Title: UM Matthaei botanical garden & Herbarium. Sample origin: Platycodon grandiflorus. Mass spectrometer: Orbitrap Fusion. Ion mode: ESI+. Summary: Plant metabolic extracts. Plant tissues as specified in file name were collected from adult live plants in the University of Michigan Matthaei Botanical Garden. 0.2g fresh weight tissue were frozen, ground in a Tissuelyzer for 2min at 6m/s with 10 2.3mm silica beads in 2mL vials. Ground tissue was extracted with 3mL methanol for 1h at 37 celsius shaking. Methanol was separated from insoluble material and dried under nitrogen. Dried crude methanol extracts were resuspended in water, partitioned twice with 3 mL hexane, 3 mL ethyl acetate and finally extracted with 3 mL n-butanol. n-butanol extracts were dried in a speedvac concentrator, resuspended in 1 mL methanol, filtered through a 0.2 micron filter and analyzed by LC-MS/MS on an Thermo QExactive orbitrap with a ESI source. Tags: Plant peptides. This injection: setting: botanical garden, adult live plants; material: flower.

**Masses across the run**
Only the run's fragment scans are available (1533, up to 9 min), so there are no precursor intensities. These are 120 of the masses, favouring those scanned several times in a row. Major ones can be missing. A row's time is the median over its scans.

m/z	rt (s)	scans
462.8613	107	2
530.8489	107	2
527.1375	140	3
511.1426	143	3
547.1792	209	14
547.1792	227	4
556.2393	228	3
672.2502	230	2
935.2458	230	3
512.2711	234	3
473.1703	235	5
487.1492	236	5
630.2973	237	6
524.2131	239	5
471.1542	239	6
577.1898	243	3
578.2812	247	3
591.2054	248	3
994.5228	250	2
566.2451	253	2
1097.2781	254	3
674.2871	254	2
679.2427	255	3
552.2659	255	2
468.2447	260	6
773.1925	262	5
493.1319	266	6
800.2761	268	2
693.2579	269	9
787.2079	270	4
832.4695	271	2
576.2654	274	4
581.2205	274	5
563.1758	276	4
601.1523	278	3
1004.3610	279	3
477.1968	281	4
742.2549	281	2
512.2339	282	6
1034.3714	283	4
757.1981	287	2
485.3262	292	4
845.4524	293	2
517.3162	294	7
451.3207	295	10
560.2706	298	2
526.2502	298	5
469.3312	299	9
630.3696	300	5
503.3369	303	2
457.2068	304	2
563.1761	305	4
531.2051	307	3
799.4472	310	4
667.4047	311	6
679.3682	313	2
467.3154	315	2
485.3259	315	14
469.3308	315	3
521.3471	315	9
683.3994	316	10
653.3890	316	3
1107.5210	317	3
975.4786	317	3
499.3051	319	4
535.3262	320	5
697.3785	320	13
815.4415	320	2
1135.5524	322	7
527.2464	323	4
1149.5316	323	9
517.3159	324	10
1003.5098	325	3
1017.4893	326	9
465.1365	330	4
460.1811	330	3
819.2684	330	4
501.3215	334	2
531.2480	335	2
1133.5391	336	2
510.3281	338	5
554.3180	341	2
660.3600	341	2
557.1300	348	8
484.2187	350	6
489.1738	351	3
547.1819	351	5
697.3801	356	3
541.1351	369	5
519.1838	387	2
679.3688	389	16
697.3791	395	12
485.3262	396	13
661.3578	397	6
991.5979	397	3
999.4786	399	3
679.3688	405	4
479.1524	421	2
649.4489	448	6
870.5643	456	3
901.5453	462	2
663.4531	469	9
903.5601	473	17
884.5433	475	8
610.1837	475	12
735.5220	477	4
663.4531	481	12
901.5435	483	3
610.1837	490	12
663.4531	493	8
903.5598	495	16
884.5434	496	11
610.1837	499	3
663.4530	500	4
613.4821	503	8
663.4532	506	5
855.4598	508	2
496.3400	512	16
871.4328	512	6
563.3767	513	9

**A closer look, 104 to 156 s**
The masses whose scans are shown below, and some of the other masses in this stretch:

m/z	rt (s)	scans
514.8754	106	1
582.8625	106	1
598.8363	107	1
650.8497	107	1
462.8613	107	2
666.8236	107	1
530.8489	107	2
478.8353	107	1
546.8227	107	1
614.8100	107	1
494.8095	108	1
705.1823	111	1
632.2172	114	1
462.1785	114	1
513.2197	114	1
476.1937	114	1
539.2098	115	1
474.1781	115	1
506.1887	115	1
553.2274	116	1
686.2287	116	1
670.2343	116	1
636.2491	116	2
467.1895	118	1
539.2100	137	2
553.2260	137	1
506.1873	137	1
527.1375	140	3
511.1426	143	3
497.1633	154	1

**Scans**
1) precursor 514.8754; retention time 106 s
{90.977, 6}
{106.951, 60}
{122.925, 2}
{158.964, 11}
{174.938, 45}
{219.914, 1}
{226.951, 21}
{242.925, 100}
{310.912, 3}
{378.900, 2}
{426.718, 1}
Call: Reads as inorganic or metal-containing ion.

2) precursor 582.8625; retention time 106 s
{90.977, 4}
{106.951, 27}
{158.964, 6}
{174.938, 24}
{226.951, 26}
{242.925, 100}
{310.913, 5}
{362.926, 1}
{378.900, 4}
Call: Reads as inorganic or metal-containing ion.

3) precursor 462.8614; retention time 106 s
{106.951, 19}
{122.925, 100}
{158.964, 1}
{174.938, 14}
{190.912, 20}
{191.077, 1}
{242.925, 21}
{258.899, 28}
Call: Reads as inorganic or metal-containing ion.

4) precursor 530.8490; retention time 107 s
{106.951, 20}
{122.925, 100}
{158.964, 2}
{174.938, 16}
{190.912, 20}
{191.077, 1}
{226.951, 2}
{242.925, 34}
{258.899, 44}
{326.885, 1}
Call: Reads as inorganic or metal-containing ion.

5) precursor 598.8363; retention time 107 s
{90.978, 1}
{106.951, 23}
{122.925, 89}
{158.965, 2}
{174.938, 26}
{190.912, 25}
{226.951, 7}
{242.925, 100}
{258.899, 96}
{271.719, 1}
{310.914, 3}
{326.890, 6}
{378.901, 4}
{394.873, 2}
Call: Reads as inorganic or metal-containing ion.

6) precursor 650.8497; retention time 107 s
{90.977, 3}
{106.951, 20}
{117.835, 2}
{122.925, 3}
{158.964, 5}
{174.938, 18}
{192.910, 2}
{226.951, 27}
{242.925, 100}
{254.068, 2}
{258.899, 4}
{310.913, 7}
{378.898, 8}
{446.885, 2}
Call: Reads as inorganic or metal-containing ion.

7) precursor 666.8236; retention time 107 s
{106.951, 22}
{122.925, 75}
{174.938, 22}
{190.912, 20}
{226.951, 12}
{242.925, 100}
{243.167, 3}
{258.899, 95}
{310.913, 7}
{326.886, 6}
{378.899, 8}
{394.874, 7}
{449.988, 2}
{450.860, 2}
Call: Reads as inorganic or metal-containing ion.

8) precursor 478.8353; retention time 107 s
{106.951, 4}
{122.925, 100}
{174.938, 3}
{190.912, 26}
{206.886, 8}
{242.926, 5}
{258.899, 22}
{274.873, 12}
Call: Reads as inorganic or metal-containing ion.

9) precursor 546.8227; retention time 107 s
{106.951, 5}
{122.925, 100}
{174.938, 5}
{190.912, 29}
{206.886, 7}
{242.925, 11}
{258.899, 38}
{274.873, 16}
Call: Reads as inorganic or metal-containing ion.

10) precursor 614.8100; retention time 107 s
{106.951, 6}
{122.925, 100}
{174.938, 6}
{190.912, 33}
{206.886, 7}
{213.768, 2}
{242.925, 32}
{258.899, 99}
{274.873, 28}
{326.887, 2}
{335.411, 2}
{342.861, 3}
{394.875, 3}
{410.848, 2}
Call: Reads as inorganic or metal-containing ion.

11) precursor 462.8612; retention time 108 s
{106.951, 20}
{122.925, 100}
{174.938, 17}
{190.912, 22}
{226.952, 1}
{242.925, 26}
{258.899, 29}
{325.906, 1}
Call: Reads as inorganic or metal-containing ion.

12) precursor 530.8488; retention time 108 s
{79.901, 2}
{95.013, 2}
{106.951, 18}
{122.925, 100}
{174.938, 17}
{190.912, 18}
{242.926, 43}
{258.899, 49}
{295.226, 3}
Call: Reads as inorganic or metal-containing ion.

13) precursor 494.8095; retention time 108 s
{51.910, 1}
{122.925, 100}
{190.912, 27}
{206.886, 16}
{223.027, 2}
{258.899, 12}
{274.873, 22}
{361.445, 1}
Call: Reads as inorganic or metal-containing ion.

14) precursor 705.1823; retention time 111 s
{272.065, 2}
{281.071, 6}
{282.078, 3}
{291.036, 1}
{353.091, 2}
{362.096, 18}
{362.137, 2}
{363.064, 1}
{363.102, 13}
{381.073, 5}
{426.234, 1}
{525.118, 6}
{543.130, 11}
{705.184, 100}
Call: Ion C27H38NaO20+, likely [M+Na]+ of C27H38O20; structure open. This scan alone may not settle the call.
Fragment ions: 705.184 precursor | 543.130 C21H28NaO15+ | 363.102 C25H15O3+ | 362.096 C16H19NaO8+• | 353.091 C9H21O14+ | 272.065 C13H13NaO5+•

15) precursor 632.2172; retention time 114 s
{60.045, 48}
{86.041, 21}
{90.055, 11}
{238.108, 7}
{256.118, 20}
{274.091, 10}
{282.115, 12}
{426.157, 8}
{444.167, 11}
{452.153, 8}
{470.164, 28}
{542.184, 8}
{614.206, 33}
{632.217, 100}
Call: Precursor loses H2O to 614.206, C6H10O5 to 470.164, C6H12O6 to 452.153. Small ions: 90.055 C3H8NO2+, 60.045 C2H6NO+. No formula scored well. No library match.

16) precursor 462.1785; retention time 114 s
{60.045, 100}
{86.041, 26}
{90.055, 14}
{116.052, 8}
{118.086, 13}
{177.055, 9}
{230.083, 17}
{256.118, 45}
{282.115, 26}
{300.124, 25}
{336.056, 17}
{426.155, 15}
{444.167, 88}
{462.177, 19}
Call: Precursor loses H2O to 444.167, C6H12O6 to 282.115. Small ions: 118.086 C5H12NO2+, 90.055 C3H8NO2+, 60.045 C2H6NO+. No formula scored well. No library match.

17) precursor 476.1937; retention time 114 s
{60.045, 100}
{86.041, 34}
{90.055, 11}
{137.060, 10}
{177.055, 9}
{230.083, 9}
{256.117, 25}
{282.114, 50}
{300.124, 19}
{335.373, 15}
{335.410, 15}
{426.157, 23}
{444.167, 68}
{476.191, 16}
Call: Precursor loses CH4O to 444.167. Small ions: 90.055 C3H8NO2+, 60.045 C2H6NO+. No formula scored well. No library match.

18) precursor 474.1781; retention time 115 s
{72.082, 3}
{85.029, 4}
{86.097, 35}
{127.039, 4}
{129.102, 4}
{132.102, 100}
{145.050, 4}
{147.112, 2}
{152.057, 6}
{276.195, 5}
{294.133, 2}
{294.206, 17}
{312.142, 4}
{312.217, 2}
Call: Small ions: 132.102 C6H14NO2+, 86.097 C5H12N+. Commonly read as 86.097 (leucine or isoleucine immonium), though other structures fit. No formula scored well. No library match.

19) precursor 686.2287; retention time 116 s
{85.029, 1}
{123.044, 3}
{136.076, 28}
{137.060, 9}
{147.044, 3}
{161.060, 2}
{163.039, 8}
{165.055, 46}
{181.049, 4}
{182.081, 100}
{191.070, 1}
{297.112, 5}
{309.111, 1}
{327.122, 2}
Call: Precursor ion composition C30H40NO17+; no structure assigned.
Fragment ions: 297.112 C18H17O4+ | 182.081 C9H12NO3+ | 181.049 C9H9O4+ | 165.055 C9H9O3+ | 163.039 C9H7O3+ | 137.060 C8H9O2+

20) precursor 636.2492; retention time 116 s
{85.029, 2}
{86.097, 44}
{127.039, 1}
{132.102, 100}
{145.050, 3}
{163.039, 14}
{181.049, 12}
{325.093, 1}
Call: The ion is best explained as C27H42NO16+.
Fragment ions: 181.049 C9H9O4+ | 163.039 C9H7O3+

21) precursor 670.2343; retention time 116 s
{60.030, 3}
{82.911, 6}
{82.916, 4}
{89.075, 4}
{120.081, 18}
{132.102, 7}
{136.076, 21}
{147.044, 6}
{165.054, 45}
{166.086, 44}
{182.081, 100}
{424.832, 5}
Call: Candidate ion formulas, none certain: C30H40NO16+, score 0.89. If C30H40NO16+: assigned ions: 182.081 C9H12NO3+, 166.086 C9H12NO2+, 165.054 C9H9O3+, 147.044 C9H7O2+. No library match.

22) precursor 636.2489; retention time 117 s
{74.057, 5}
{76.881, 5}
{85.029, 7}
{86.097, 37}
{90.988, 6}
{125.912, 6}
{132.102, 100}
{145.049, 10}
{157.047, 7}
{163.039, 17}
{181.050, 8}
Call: Ion formula probably C31H40NO13+. The selected precursor is its M+2 isotope peak.

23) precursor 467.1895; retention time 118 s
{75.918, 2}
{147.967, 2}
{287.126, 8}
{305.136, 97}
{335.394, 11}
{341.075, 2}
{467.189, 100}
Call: Ion formula probably C21H32NaO10+.
Fragment ions: 467.189 precursor | 305.136 C15H22NaO5+ | 287.126 C15H20NaO4+

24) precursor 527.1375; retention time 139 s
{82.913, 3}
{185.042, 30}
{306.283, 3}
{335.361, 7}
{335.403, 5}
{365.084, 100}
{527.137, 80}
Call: Composition C21H28NaO14+; not identified further.
Fragment ions: 527.137 precursor | 365.084 C15H18NaO9+ | 185.042 C6H10NaO5+

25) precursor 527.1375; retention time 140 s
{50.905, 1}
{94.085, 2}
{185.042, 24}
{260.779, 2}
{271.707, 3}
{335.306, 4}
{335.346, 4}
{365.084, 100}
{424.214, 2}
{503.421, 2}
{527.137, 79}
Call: Ion C21H28NaO14+, likely [M+Na]+ of C21H28O14; structure open.
Fragment ions: 527.137 precursor | 365.084 C15H18NaO9+ | 185.042 C6H10NaO5+

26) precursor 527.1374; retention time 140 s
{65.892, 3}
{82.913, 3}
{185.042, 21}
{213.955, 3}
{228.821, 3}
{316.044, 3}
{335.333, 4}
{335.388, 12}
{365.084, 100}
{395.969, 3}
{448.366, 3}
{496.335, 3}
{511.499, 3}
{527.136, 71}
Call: Composition C21H28NaO14+; not identified further. This scan alone may not settle the call.
Fragment ions: 527.136 precursor | 365.084 C15H18NaO9+ | 185.042 C6H10NaO5+

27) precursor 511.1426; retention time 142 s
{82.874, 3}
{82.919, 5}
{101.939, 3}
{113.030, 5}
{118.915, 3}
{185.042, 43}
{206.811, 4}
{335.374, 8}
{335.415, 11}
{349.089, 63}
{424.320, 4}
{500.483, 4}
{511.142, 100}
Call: Composition C21H28NaO13+; not identified further. This scan alone may not settle the call.
Fragment ions: 511.142 precursor | 349.089 C15H18NaO8+ | 185.042 C6H10NaO5+

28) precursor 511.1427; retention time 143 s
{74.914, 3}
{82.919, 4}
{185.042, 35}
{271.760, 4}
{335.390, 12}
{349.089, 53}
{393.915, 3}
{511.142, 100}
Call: Composition C21H28NaO13+; not identified further.
Fragment ions: 511.142 precursor | 349.089 C15H18NaO8+ | 185.042 C6H10NaO5+

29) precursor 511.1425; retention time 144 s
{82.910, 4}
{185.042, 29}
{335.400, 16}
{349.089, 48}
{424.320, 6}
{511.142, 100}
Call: Composition C21H28NaO13+; not identified further.
Fragment ions: 511.142 precursor | 349.089 C15H18NaO8+ | 185.042 C6H10NaO5+

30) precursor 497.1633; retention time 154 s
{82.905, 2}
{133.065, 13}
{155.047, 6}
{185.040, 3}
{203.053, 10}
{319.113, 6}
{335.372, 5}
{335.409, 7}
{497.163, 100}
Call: Ion formula probably C21H30NaO12+.
Fragment ions: 497.163 precursor | 203.053 C6H12NaO6+ | 155.047 C9H8NaO+ | 133.065 C9H9O+

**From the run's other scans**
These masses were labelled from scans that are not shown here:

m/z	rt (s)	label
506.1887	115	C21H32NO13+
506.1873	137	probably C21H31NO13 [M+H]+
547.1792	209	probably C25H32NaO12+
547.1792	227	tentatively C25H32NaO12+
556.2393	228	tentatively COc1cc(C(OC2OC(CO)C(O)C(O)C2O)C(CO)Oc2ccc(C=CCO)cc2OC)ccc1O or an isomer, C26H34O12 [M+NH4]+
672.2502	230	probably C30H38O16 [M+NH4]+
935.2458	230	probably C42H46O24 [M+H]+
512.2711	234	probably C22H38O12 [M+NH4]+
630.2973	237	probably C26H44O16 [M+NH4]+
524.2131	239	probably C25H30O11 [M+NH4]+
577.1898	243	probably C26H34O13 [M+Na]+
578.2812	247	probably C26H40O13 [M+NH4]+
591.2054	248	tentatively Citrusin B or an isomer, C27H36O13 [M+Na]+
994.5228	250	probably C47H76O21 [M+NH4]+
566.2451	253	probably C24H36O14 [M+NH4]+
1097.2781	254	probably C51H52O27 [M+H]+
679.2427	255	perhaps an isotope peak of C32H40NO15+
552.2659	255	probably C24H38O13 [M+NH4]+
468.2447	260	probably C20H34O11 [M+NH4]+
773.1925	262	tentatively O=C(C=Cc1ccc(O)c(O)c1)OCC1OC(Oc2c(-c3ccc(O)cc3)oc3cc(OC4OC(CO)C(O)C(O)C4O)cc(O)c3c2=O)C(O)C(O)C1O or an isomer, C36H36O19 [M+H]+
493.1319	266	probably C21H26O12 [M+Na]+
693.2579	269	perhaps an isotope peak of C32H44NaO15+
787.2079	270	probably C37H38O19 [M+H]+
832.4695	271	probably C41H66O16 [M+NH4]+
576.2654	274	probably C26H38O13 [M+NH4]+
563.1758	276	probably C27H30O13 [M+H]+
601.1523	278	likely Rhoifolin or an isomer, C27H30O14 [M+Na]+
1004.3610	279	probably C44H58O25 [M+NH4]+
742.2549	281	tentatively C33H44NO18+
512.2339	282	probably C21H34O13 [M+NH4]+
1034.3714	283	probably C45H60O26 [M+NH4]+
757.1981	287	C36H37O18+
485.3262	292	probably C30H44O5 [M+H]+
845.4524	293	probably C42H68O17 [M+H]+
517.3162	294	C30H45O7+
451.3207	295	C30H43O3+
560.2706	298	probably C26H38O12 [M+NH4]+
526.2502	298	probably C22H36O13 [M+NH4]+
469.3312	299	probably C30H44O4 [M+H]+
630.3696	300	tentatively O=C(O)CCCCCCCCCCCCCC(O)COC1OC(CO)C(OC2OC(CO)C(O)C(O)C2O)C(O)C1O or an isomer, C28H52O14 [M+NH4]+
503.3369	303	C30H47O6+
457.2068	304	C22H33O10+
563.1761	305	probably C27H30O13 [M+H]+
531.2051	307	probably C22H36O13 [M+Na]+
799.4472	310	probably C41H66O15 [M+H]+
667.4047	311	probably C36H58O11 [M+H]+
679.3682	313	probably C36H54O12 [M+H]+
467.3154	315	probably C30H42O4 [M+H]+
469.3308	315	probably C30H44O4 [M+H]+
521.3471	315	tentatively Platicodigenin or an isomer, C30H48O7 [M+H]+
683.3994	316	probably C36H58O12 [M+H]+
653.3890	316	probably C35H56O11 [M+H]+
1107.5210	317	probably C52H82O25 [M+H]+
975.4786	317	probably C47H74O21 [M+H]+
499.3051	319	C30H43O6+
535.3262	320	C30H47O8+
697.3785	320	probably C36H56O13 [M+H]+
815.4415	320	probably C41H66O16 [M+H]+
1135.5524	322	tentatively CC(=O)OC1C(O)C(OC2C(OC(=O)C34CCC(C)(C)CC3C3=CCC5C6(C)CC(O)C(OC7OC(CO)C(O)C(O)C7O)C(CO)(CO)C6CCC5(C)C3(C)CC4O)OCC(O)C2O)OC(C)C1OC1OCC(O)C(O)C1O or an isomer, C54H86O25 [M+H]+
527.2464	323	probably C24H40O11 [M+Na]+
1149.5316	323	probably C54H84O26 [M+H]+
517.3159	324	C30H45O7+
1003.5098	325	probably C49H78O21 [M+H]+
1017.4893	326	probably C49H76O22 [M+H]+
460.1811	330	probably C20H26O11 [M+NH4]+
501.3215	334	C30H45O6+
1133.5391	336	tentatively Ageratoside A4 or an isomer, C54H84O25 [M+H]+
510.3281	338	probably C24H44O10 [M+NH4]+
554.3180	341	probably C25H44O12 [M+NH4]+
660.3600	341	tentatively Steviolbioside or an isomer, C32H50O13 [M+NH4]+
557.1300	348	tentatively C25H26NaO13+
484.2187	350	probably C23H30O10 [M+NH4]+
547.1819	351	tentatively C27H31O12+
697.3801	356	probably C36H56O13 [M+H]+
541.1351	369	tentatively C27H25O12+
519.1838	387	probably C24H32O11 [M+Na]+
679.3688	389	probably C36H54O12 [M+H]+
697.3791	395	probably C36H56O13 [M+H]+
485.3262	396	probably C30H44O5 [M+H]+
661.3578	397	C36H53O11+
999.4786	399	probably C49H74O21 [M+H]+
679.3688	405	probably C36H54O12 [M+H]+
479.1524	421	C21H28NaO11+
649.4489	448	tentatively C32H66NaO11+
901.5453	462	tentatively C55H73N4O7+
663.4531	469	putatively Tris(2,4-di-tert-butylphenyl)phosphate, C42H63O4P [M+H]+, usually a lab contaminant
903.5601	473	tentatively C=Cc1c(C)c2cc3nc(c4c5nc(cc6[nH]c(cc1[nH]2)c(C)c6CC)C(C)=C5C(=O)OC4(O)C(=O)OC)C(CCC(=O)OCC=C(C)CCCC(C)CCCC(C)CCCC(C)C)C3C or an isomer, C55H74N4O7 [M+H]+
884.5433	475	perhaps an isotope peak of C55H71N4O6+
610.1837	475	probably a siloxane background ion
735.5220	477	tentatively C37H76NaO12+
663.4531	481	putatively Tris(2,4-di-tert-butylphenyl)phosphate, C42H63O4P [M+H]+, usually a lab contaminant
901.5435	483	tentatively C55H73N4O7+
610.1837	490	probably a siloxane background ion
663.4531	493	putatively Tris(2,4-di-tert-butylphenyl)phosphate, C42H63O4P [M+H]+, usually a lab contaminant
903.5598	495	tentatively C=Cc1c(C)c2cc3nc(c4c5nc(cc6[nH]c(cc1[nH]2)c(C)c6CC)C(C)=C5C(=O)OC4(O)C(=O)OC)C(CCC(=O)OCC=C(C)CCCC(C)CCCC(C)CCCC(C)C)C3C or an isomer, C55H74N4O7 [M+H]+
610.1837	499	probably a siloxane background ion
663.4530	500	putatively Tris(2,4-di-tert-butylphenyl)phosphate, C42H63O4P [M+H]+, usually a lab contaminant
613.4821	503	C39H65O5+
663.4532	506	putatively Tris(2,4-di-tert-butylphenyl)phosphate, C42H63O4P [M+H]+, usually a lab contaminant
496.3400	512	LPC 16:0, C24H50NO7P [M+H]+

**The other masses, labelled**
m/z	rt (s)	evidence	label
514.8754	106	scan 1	probably an inorganic or metal-containing ion
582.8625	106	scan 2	probably an inorganic or metal-containing ion
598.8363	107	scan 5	probably an inorganic or metal-containing ion
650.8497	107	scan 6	probably an inorganic or metal-containing ion
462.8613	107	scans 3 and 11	probably an inorganic or metal-containing ion
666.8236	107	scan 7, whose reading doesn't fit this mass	unknown
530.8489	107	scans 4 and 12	probably an inorganic or metal-containing ion
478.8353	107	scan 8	probably an inorganic or metal-containing ion
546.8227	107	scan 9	probably an inorganic or metal-containing ion
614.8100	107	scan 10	probably an inorganic or metal-containing ion
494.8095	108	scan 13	probably an inorganic or metal-containing ion
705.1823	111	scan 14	probably C27H38O20 [M+Na]+
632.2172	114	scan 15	unknown
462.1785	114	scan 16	unknown
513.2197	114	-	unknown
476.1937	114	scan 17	unknown
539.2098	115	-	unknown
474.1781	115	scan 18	unknown
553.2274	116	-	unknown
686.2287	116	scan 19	C30H40NO17+
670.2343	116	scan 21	unknown
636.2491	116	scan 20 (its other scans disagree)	C27H42NO16+
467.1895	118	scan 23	tentatively C21H32NaO10+
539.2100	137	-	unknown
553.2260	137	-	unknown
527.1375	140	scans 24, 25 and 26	probably C21H28O14 [M+Na]+
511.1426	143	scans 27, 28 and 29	probably C21H28NaO13+
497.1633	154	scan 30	tentatively C21H30NaO12+
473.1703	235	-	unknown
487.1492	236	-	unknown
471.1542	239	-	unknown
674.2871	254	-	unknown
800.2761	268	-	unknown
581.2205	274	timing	probably [M+Na]+ of the molecule that gives 576.2654 (C26H38O13)
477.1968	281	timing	probably [M+H-H2O]+ of the molecule that gives 512.2339 (C21H34O13)
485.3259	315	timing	probably [M+H-2H2O]+ of the molecule that gives 521.3471 (tentatively Platicodigenin or an isomer)
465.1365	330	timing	probably [M+Na]+ of the molecule that gives 460.1811 (C20H26O11)
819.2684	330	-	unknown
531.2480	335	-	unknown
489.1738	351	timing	probably [M+Na]+ of the molecule that gives 484.2187 (C23H30O10)
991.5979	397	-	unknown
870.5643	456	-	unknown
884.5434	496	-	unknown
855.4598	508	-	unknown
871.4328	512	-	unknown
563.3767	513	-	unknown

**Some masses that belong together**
- At 274 s, 2 masses probably come from one molecule, C26H38O13: 576.2654 [M+NH4]+ and 581.2205 [M+Na]+.
- At 282 s, 2 masses probably come from one molecule, C21H34O13: 512.2339 [M+NH4]+ and 477.1968 [M+H-H2O]+.
- At 315 s, 2 masses probably come from one molecule, tentatively Platicodigenin or an isomer (C30H48O7): 521.3471 [M+H]+ and 485.3259 [M+H-2H2O]+.
- At 330 s, 2 masses probably come from one molecule, C20H26O11: 460.1811 [M+NH4]+ and 465.1365 [M+Na]+.
- At 350 s, 2 masses probably come from one molecule, C23H30O10: 484.2187 [M+NH4]+ and 489.1738 [M+Na]+.